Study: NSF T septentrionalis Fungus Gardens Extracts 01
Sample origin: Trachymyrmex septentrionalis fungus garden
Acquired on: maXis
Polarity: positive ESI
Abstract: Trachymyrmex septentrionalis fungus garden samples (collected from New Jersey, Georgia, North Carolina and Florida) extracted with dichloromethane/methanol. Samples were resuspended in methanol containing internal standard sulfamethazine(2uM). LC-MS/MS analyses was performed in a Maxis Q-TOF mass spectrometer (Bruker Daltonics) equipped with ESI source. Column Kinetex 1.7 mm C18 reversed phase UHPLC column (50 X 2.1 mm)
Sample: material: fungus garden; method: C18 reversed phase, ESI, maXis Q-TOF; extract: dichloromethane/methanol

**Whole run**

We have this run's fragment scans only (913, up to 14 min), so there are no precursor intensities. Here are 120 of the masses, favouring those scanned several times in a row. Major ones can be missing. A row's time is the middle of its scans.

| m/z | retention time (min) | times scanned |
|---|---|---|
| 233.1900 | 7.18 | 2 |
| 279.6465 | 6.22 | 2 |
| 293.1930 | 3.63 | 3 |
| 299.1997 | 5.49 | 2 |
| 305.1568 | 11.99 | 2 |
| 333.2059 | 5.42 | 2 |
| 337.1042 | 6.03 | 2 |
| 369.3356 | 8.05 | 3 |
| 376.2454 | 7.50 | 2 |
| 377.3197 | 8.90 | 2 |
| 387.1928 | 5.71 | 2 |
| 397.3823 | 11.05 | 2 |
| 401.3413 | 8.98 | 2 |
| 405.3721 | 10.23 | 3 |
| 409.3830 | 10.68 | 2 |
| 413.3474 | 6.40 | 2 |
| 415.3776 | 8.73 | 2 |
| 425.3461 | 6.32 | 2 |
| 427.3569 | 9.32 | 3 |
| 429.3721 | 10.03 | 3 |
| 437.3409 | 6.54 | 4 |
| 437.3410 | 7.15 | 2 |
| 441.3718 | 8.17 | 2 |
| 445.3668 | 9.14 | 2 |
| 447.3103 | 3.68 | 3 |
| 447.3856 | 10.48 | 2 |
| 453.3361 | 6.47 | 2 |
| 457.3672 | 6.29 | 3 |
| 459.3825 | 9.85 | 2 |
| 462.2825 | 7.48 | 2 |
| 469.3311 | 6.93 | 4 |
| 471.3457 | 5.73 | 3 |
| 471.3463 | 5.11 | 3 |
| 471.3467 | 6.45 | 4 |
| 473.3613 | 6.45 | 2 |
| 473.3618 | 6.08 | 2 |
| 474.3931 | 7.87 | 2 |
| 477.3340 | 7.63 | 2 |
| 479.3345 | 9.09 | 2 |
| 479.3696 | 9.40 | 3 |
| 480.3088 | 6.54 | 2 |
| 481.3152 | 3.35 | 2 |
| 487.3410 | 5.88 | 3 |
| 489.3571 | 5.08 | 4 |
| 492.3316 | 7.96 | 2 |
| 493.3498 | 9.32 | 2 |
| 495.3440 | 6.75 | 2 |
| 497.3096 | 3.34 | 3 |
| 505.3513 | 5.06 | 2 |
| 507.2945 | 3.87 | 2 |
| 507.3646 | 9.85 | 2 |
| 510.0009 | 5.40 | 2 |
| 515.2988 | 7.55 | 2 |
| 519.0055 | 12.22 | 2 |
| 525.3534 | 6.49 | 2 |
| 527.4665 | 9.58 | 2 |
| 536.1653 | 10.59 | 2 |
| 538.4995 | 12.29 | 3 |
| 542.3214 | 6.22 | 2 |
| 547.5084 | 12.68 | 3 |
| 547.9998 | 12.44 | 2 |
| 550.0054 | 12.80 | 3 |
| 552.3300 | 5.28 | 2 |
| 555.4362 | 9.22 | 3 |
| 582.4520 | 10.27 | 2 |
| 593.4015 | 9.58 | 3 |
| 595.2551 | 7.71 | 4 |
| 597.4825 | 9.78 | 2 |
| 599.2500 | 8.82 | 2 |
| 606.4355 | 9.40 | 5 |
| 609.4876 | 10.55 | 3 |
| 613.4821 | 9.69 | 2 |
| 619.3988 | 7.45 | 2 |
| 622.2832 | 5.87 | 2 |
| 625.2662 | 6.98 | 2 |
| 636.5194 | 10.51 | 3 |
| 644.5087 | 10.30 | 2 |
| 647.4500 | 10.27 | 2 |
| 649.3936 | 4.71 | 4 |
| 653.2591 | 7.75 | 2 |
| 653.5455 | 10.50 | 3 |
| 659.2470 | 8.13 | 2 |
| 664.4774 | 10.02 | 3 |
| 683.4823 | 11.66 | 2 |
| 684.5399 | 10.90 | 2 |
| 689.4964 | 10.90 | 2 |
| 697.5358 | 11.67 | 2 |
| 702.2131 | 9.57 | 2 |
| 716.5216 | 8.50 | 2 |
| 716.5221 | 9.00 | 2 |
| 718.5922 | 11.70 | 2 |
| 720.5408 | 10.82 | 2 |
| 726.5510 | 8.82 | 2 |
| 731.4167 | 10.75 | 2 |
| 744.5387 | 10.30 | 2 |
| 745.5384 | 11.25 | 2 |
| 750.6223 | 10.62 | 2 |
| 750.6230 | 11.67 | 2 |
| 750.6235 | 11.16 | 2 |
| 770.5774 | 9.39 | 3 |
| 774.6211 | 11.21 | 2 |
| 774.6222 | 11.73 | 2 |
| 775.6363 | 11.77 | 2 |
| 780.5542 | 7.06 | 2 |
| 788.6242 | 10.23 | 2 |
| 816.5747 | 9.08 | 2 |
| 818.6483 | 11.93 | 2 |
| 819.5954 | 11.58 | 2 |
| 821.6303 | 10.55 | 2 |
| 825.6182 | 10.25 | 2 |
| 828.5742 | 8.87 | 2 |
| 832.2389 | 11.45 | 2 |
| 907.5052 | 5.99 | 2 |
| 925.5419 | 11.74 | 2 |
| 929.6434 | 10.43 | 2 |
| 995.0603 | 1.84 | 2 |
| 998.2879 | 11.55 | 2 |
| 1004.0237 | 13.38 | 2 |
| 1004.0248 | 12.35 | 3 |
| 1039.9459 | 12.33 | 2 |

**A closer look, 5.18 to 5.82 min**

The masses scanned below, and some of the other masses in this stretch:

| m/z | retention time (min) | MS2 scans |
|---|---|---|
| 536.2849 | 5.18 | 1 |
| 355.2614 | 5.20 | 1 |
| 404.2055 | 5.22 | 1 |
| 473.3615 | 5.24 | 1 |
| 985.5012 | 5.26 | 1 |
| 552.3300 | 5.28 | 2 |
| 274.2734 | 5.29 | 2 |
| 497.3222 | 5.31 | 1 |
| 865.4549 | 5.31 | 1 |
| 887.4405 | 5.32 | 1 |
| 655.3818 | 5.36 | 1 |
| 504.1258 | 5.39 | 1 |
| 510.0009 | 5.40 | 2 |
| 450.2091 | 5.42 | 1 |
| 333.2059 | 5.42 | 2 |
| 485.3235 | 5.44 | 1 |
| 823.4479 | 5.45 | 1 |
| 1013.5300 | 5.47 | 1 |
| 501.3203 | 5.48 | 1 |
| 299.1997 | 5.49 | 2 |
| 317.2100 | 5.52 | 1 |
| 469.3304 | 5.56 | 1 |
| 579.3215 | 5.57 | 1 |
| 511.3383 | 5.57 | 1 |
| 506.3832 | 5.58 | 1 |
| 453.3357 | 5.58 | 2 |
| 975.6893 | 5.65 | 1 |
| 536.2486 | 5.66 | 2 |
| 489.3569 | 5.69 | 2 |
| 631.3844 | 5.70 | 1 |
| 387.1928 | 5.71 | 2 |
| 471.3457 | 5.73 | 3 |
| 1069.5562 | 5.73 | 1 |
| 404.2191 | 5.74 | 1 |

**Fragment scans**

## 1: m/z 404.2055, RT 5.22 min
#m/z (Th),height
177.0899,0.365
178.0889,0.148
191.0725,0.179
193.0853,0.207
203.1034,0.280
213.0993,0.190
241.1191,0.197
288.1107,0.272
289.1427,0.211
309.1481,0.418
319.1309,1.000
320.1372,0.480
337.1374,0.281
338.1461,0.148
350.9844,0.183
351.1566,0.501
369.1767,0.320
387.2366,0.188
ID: Tentative composition C22H30NO6+.

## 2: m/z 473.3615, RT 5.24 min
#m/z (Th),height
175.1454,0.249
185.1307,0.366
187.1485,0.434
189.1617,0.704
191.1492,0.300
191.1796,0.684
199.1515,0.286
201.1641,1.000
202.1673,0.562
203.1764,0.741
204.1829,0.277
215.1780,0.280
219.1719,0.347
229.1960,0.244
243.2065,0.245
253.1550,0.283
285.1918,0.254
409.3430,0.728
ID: The ion is C30H49O4+. Much of the strong signal is not assigned to this ion.

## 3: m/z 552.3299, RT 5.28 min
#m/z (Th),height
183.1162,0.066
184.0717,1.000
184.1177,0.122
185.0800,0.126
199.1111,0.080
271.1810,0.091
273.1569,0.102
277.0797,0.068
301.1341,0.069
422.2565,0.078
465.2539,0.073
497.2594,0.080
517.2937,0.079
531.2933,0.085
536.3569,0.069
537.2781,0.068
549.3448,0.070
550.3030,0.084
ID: Tentative composition C26H51NO9P+. A better scan would help confirm this.

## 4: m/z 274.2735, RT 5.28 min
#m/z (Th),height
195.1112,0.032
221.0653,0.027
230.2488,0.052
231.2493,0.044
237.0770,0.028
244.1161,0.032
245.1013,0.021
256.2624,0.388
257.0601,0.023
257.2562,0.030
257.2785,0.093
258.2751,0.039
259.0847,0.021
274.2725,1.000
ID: The ion is C16H36NO2+.
Peaks: 256.2624 C16H34NO+ (loss of H2O); 274.2725 C16H36NO2+ (precursor)

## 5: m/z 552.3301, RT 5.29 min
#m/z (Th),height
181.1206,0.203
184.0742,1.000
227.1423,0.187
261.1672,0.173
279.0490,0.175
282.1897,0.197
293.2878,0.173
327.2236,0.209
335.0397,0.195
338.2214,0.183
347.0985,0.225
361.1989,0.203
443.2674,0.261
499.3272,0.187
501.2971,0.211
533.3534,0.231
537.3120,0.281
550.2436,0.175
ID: Tentative composition C26H51NO9P+. A better scan would help confirm this.

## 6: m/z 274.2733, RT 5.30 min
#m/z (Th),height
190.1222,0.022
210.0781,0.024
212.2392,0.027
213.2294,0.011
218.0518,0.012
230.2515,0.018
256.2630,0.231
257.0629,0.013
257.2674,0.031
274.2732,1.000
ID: Ion C16H36NO2+, likely [M+H]+ of C16H35NO2; structure open. A better scan would help confirm this.
Chance of each structure for C16H35NO2 [M+H]+: Lauryldiethanolamine, CCCCCCCCCCCCN(CCO)CCO 0.16; other 0.84
Peaks: 256.2630 C16H34NO+ (loss of H2O); 274.2732 C16H36NO2+ (precursor)

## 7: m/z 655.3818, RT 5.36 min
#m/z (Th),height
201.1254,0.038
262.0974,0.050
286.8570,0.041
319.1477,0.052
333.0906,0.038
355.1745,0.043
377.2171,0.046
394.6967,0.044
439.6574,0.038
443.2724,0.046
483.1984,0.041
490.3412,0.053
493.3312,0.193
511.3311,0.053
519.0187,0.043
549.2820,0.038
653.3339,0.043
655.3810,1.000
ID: Tentative composition C36H56NaO9+.

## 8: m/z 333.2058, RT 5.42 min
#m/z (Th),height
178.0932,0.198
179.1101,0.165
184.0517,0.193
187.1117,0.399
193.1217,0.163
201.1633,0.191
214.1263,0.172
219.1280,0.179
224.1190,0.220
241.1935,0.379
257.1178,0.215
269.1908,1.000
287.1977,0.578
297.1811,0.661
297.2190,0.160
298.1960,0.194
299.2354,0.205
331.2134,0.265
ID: Ion C20H29O4+, likely [M+H]+ of C20H28O4; structure open.

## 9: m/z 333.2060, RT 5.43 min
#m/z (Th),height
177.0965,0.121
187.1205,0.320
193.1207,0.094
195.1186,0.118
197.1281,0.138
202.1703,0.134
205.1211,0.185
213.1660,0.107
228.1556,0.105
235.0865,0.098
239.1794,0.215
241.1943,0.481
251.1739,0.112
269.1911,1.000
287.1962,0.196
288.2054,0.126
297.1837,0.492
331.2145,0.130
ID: Ion C20H29O4+, likely [M+H]+ of C20H28O4; structure open.

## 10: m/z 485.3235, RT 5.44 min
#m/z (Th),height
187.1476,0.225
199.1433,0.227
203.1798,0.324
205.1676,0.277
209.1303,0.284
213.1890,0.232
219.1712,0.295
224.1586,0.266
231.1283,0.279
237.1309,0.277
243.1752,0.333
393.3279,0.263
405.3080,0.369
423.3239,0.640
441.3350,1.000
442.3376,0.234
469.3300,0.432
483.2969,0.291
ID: Tentative composition C30H45O5+. A better scan would help confirm this. Much of the strong signal is not assigned to this ion.

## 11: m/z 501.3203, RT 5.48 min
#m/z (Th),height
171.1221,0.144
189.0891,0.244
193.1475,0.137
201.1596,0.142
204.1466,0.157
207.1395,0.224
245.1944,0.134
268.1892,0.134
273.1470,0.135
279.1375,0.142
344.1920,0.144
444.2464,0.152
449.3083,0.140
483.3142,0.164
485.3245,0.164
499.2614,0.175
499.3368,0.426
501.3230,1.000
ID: The ion is C30H45O6+. A better scan would help confirm this. Much of the strong signal is not assigned to this ion.

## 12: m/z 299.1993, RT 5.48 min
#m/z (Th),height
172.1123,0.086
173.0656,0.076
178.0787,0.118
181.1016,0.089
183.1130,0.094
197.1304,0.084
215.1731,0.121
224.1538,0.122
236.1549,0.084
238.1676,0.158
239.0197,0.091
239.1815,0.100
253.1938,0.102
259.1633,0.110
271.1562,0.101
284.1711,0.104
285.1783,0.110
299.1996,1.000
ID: The ion is C20H27O2+. A better scan would help confirm this.

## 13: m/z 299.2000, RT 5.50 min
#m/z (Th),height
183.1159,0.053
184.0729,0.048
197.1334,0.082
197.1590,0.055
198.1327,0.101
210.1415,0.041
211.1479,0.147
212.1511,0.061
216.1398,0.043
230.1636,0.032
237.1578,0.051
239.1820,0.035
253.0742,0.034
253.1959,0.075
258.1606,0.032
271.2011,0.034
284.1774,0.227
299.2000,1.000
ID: The ion is C20H27O2+.

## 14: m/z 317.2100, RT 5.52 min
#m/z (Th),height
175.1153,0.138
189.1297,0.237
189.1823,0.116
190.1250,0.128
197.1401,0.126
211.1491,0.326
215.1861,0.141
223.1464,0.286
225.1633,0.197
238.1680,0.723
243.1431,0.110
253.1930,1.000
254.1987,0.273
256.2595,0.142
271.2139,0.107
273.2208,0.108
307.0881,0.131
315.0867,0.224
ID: Tentative composition C20H29O3+. Much of the strong signal is not assigned to this ion.

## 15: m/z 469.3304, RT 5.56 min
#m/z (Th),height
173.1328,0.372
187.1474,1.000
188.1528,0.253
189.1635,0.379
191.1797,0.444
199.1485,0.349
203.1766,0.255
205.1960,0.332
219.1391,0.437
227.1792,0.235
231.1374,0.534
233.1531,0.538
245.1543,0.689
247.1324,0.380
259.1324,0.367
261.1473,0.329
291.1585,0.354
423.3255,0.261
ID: The ion is C30H45O4+.
Peaks: 173.1328 C13H17+; 187.1474 C14H19+; 189.1635 C14H21+; 191.1797 C14H23+; 199.1485 C15H19+; 227.1792 C17H23+; 231.1374 C15H19O2+; 233.1531 C15H21O2+; 245.1543 C16H21O2+; 247.1324 C15H19O3+; 259.1324 C16H19O3+; 261.1473 C16H21O3+; 291.1585 C17H23O4+; 423.3255 C29H43O2+ (loss of CH2O2)

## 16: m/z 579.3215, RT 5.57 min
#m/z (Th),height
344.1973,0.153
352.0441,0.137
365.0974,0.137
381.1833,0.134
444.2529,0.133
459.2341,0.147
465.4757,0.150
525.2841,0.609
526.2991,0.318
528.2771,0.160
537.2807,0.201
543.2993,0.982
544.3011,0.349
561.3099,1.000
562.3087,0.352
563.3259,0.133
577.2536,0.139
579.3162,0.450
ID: Mass differences fit H2O to 561.3099, 2 H2O to 543.2993. No formula scored well. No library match.

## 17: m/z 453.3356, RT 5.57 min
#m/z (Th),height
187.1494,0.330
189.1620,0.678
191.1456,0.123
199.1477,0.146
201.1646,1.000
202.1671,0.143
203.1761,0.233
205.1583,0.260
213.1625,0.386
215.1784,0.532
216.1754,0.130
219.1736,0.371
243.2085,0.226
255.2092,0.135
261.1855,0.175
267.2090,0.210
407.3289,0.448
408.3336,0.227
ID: The ion is C30H45O3+. A better scan would help confirm this.

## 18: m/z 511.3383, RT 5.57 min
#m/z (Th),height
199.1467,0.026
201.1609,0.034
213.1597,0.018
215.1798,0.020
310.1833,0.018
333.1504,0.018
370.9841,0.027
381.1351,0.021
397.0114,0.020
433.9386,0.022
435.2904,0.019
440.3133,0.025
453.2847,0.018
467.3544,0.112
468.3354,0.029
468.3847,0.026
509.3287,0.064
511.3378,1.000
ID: Tentative composition C30H48NaO5+.

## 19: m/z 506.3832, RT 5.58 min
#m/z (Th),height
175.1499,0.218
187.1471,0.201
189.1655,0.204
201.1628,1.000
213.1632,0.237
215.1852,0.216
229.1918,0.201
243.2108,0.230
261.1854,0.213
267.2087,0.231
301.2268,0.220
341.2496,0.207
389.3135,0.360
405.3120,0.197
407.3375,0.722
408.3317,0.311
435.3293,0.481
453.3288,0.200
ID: The ion is C30H52NO5+.

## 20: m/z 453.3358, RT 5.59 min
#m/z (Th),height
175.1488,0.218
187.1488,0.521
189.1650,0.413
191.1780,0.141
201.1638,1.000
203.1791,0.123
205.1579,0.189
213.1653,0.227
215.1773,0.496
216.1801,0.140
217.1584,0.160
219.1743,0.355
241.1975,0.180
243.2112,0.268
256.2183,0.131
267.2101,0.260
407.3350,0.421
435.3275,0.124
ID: The ion is C30H45O3+.
Peaks: 175.1488 C13H19+; 187.1488 C14H19+; 201.1638 C15H21+; 203.1791 C15H23+; 205.1579 C14H21O+; 217.1584 C15H21O+; 219.1743 C15H23O+; 243.2112 C18H27+; 256.2183 C19H28+•; 267.2101 C20H27+; 435.3275 C30H43O2+ (loss of H2O)

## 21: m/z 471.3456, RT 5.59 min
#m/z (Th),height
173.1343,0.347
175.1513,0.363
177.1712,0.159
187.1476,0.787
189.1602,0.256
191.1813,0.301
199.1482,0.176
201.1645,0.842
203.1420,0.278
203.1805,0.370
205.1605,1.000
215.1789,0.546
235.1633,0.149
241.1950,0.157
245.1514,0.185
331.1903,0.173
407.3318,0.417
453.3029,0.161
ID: The ion is C30H47O4+.

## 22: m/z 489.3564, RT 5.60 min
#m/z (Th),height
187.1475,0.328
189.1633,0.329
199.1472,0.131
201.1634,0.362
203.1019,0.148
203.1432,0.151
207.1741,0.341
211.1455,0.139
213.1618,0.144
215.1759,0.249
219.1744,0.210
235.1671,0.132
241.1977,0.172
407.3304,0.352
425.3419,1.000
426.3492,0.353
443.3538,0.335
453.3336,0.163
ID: Likely Asiatic Acid, CC1CCC2(C(=O)O)CCC3(C)C(=CCC4C5(C)CC(O)C(O)C(C)(CO)C5CCC43C)C2C1C or a close isomer (C30H48O5, [M+H]+).
Chance of each structure for C30H48O5 [M+H]+: Asiatic Acid, CC1CCC2(C(=O)O)CCC3(C)C(=CCC4C5(C)CC(O)C(O)C(C)(CO)C5CCC43C)C2C1C 0.29; euscaphic acid, CC1CCC2(C(=O)O)CCC3(C)C(=CCC4C5(C)CC(O)C(O)C(C)(C)C5CCC43C)C2C1(C)O 0.15; bayogenin, CC1(C)CCC2(C(=O)O)CCC3(C)C(=CCC4C5(C)CC(O)C(O)C(C)(CO)C5CCC43C)C2C1 0.08; acacic acid, CC1(C)CC2C3=CCC4C5(C)CCC(O)C(C)(C)C5CCC4(C)C3(C)CC(O)C2(C(=O)O)CC1O 0.06; CC1CCC2(C(=O)O)CCC3(C)C(=CCC4C5(C)C(O)C(O)C(O)C(C)(C)C5CCC43C)C2C1C 0.06; other 0.36
Peaks: 187.1475 C14H19+; 189.1633 C14H21+; 199.1472 C15H19+; 201.1634 C15H21+; 203.1432 C14H19O+; 207.1741 C14H23O+; 219.1744 C15H23O+; 407.3304 C29H43O+; 425.3419 C29H45O2+ (loss of CH2O2 + H2O); 426.3492 C29H46O2+•

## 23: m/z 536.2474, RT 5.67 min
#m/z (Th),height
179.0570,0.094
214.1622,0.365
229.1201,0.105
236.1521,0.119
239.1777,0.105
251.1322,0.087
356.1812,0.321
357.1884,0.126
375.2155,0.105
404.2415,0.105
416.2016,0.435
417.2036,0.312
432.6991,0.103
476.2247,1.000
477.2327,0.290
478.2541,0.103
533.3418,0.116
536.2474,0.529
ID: Tentative composition C25H39NNaO10+. A better scan would help confirm this.
Peaks: 229.1201 C13H18NaO2+; 356.1812 C19H27NNaO4+; 357.1884 C16H30NaO7+; 476.2247 C23H35NNaO8+ (loss of C2H4O2); 477.2327 C23H36NNaO8+•; 478.2541 C24H39NaO8+•; 536.2474 C25H39NNaO10+ (precursor)

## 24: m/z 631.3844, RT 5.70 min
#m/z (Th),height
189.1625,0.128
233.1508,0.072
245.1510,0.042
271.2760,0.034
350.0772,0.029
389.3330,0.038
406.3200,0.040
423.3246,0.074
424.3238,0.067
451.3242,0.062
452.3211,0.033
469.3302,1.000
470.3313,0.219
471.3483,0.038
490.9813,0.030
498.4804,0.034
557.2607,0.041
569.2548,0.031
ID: Tentative composition C36H55O9+. A better scan would help confirm this.
Peaks: 423.3246 C29H43O2+; 451.3242 C23H47O8+; 469.3302 C30H45O4+

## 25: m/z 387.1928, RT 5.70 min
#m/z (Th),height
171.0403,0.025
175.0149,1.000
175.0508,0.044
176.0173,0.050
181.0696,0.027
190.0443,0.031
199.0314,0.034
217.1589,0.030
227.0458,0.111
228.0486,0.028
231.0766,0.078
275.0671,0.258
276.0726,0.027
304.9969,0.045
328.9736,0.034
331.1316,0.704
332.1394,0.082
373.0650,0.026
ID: Tentative composition C19H32O6P+.
Chance of each structure for C19H31O6P [M+H]+: CC(C)(C)c1ccc(OP2(=O)OCC(CO)(CO)CO2)c(C(C)(C)C)c1 (in silico) 0.18; other 0.82
Peaks: 175.0149 C6H8O4P+; 175.0508 C7H12O3P+; 227.0458 C10H12O4P+; 275.0671 C11H16O6P+; 331.1316 C15H24O6P+ (loss of C4H8)

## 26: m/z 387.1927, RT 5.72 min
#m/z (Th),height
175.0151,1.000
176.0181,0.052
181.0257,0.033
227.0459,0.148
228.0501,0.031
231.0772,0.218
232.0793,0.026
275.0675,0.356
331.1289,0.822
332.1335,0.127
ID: Tentative composition C19H32O6P+.
Chance of each structure for C19H31O6P [M+H]+: CC(C)(C)c1ccc(OP2(=O)OCC(CO)(CO)CO2)c(C(C)(C)C)c1 (in silico) 0.18; other 0.82
Peaks: 175.0151 C6H8O4P+; 227.0459 C10H12O4P+; 231.0772 C10H16O4P+; 275.0675 C11H16O6P+; 331.1289 C15H24O6P+ (loss of C4H8)

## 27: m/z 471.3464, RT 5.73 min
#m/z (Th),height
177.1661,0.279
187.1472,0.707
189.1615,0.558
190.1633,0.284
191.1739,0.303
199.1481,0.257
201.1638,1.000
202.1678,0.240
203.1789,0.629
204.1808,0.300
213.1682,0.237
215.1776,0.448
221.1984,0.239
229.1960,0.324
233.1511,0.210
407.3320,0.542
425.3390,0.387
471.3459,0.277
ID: The ion is C30H47O4+. Much of the strong signal is not assigned to this ion.

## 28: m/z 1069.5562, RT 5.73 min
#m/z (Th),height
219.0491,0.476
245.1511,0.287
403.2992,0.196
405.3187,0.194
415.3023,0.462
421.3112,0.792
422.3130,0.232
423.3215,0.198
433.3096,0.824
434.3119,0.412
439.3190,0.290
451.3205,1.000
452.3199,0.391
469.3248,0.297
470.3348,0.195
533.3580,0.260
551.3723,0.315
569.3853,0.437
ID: Ion C54H85O21+, likely [M+H]+ of C54H84O21; structure open.
Peaks: 219.0491 C8H11O7+; 403.2992 C29H39O+; 405.3187 C22H45O6+; 421.3112 C29H41O2+; 433.3096 C30H41O2+; 439.3190 C29H43O3+; 451.3205 C30H43O3+

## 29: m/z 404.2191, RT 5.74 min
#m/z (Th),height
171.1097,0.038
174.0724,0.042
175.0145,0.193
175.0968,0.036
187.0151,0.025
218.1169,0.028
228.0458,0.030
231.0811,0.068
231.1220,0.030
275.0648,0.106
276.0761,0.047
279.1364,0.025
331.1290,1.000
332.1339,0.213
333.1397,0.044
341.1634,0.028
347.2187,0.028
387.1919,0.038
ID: Reads as metal adduct ion.

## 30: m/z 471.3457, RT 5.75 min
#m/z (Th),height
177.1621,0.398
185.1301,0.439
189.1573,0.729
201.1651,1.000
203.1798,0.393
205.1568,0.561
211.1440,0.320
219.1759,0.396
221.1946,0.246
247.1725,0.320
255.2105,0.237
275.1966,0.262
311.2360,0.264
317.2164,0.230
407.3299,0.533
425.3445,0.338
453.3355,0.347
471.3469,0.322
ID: The ion is C30H47O4+.

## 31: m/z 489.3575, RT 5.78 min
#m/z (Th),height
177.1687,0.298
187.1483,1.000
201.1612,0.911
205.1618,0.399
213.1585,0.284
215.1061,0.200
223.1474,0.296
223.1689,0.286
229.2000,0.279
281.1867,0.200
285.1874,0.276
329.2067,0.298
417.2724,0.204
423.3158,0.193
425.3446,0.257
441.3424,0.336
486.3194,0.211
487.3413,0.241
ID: [M+H]+ of C30H48O5; a weak lead is euscaphic acid, CC1CCC2(C(=O)O)CCC3(C)C(=CCC4C5(C)CC(O)C(O)C(C)(C)C5CCC43C)C2C1(C)O or something close to it. Much of the strong signal is not assigned to this ion.

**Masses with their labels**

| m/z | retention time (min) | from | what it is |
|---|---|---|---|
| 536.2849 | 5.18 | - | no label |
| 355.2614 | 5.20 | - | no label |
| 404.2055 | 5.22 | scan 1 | tentatively C22H30NO6+ |
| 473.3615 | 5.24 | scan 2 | probably C30H49O4+ (the spectrum may be mixed) |
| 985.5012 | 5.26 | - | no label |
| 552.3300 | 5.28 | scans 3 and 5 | tentatively C26H51NO9P+ |
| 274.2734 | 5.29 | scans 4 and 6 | probably C16H35NO2 [M+H]+ |
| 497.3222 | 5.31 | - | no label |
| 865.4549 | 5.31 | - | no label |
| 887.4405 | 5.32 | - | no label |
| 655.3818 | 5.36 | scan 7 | tentatively C36H56NaO9+ |
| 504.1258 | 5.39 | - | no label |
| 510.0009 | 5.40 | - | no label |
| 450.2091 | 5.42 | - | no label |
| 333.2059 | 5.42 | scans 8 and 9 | probably C20H28O4 [M+H]+ |
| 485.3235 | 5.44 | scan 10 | tentatively C30H45O5+ (the spectrum may be mixed) |
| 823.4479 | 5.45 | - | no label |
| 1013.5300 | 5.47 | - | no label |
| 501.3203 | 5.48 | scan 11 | probably C30H45O6+ (the spectrum may be mixed) |
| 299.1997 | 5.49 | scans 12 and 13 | probably C20H27O2+ |
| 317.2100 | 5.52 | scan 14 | tentatively C20H29O3+ (the spectrum may be mixed) |
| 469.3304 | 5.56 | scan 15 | C30H45O4+ |
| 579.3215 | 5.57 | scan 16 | no label |
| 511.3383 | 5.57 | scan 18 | tentatively C30H48NaO5+ |
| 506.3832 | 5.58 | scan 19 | probably C30H52NO5+ |
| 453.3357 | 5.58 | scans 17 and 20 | probably C30H45O3+ |
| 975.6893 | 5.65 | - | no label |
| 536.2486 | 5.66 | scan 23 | tentatively C25H39NNaO10+ |
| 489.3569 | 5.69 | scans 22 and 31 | likely Asiatic Acid or an isomer, C30H48O5 [M+H]+ |
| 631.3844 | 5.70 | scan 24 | tentatively C36H55O9+ |
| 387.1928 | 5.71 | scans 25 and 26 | tentatively C19H32O6P+ |
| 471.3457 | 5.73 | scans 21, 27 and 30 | probably C30H47O4+ |
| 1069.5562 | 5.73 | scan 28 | probably C54H84O21 [M+H]+ |
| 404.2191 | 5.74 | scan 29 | probably a metal adduct ion |